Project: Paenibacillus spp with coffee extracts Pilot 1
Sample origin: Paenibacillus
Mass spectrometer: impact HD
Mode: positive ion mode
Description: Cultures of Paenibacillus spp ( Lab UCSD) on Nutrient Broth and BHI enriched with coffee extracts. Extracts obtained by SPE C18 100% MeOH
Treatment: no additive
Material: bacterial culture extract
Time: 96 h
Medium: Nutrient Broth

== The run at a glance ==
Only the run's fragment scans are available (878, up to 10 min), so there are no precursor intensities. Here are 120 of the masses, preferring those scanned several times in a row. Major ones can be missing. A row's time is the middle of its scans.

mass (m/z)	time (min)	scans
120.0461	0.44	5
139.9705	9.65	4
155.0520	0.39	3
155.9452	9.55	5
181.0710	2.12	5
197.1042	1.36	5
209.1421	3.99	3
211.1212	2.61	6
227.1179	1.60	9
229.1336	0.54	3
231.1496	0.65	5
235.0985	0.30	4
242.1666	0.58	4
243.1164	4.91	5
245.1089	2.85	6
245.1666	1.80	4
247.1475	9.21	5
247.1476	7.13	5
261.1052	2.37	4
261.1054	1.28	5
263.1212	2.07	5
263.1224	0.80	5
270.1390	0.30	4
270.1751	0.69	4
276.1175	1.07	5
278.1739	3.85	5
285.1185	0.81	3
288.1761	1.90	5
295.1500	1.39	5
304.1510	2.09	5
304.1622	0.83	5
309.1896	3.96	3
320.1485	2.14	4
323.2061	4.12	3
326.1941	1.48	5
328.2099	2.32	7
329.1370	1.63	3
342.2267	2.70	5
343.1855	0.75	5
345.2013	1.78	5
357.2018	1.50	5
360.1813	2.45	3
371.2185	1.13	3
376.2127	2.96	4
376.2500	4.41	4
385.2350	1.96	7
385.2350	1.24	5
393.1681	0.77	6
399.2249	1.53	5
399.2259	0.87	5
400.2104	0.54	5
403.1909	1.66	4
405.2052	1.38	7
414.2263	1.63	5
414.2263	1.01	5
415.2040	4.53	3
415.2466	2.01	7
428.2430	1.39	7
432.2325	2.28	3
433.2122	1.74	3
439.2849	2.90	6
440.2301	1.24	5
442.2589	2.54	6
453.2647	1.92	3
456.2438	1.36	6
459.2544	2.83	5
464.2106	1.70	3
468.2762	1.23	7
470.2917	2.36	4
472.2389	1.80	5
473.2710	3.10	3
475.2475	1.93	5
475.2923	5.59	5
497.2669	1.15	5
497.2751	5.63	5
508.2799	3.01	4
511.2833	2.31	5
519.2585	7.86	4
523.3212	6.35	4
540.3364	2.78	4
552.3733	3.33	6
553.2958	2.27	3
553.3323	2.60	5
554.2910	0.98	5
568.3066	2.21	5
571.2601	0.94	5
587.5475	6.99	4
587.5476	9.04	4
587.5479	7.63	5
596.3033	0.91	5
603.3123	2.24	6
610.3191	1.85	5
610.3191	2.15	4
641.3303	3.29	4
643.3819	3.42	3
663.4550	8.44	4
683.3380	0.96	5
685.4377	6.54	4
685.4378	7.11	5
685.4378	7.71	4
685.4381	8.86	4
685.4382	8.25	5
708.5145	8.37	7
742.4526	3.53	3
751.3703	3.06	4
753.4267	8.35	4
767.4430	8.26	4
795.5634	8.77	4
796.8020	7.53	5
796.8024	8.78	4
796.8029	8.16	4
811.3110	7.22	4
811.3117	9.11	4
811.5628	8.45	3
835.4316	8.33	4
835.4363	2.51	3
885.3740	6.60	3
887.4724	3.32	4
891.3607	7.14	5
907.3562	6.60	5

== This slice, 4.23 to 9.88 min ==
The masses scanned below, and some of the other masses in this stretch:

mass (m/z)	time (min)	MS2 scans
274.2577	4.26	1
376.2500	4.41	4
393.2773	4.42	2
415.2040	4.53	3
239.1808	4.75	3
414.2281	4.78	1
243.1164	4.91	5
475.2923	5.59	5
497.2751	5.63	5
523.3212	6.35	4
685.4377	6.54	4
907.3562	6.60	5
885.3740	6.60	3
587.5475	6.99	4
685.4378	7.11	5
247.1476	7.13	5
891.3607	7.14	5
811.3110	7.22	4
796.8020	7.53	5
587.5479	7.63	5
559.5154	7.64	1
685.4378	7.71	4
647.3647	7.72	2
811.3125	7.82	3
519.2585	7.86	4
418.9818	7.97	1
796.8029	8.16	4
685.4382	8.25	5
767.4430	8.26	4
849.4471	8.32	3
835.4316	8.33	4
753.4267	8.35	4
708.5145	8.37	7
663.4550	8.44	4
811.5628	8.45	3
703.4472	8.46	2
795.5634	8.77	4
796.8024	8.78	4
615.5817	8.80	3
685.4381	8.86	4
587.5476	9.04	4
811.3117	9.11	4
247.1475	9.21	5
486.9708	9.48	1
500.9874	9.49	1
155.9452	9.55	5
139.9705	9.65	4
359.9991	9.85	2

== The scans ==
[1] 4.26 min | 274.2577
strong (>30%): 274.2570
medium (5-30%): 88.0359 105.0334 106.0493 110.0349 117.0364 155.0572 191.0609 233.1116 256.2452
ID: Not annotated.

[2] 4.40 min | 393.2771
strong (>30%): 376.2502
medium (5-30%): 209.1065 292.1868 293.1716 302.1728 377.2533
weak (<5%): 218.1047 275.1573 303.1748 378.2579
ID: Neutral losses: NH3 to 376.2502. Formula candidates: C22H37N2O4+, score 0.53. The first would be C22H36N2O4 as [M+H]+. Under C22H37N2O4+: peaks explained: 376.2502 C22H34NO4+, 209.1065 C14H13N2+.

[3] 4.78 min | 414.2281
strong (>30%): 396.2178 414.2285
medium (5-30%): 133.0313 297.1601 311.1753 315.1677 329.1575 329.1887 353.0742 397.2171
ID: Neutral losses: H2O to 396.2178.

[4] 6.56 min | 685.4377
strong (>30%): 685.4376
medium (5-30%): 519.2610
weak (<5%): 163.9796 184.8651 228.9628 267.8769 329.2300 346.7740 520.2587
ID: Best ion formula, uncertain: C42H63NaO4P+. This ion alone may not settle the call.

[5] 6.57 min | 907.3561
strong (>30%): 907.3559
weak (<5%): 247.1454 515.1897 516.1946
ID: Best ion formula, uncertain: C42H60NaO20+. A better scan would help confirm this.
Fragment ions: 516.1946 = C25H33NaO10+•; 907.3559 = C42H60NaO20+ precursor

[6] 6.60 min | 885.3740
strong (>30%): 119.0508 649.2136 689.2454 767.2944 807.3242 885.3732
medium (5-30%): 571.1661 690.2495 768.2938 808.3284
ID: Best ion formula, uncertain: C42H61O20+. This ion alone may not settle the call.

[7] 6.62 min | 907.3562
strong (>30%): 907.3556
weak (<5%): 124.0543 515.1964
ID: Best ion formula, uncertain: C42H60NaO20+. A better scan would help confirm this.

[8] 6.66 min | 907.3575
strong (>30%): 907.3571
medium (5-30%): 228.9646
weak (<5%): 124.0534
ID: Best ion formula, uncertain: C42H60NaO20+. A better scan would help confirm this.

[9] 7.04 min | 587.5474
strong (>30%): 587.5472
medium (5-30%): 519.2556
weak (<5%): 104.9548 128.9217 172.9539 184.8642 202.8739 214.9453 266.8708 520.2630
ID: Likely inorganic or metal-containing ion. A better scan would help confirm this.

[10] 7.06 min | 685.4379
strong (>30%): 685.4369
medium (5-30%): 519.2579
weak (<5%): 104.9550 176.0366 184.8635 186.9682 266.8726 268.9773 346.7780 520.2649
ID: The ion is C42H63NaO4P+. This ion alone may not settle the call.

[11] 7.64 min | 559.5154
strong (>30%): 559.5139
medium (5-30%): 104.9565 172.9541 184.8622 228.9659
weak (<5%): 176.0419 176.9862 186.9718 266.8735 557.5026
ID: Likely inorganic or metal-containing ion.

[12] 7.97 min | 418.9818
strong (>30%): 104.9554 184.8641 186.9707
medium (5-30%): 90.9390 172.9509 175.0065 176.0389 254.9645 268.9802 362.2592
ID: Likely inorganic or metal-containing ion.

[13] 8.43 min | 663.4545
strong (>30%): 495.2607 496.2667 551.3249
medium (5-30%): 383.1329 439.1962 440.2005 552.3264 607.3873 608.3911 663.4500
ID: Best ion formula, uncertain: C42H64O4P+. The call may need more than this one scan. Some main peaks are unassigned, so the spectrum may be mixed.

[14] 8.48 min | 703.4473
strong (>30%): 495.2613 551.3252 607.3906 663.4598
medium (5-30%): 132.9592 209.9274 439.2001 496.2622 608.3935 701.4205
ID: Best ion formula, uncertain: C42H65NaO5P+.
Fragment ions: 439.2001 = C24H33NaO4P+; 495.2613 = C28H41NaO4P+; 551.3252 = C32H49NaO4P+

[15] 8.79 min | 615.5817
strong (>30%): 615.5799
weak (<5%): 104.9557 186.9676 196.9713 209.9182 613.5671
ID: Likely inorganic or metal-containing ion.

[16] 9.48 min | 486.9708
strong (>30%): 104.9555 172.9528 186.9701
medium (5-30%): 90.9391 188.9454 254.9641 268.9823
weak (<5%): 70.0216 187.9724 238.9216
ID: Likely inorganic or metal-containing ion.

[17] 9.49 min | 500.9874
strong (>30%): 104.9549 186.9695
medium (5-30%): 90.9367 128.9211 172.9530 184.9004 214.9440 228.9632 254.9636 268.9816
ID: Likely inorganic or metal-containing ion.

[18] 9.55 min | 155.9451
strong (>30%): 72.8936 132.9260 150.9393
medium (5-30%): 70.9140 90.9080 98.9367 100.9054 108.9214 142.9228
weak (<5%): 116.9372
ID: Likely inorganic or metal-containing ion.

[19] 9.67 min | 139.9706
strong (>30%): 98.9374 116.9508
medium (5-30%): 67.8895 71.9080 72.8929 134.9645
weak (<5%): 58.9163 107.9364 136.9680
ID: Likely inorganic or metal-containing ion.

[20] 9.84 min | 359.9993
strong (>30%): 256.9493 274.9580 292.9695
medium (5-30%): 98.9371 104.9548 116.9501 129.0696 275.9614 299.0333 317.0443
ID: Likely inorganic or metal-containing ion.

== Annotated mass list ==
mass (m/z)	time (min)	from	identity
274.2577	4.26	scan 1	unknown
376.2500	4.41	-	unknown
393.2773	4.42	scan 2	unknown
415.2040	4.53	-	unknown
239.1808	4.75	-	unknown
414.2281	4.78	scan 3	unknown
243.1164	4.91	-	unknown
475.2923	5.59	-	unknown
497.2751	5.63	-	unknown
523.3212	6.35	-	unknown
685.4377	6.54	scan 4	tentatively C42H63NaO4P+
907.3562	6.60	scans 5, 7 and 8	tentatively C42H60NaO20+
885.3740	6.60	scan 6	tentatively C42H61O20+
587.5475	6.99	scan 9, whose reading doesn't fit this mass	unknown
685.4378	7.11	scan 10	probably C42H63NaO4P+
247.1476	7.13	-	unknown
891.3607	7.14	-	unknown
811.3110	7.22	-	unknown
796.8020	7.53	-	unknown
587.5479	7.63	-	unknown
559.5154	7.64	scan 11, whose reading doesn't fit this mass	unknown
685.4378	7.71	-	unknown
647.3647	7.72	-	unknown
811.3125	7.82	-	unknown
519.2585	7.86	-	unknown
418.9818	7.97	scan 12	probably an inorganic or metal-containing ion
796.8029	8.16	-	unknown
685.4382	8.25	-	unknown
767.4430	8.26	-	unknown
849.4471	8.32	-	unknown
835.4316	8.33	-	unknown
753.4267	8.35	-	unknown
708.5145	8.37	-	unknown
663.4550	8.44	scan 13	tentatively C42H64O4P+ (the spectrum may be mixed)
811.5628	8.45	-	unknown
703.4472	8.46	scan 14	tentatively C42H65NaO5P+
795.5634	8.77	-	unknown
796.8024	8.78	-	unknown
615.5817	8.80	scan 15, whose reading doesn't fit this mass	unknown
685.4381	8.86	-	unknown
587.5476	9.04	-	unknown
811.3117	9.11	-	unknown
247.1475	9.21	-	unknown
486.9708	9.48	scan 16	probably an inorganic or metal-containing ion
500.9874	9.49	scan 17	probably an inorganic or metal-containing ion
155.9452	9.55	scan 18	probably an inorganic or metal-containing ion
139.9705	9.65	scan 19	probably an inorganic or metal-containing ion
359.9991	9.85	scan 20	probably an inorganic or metal-containing ion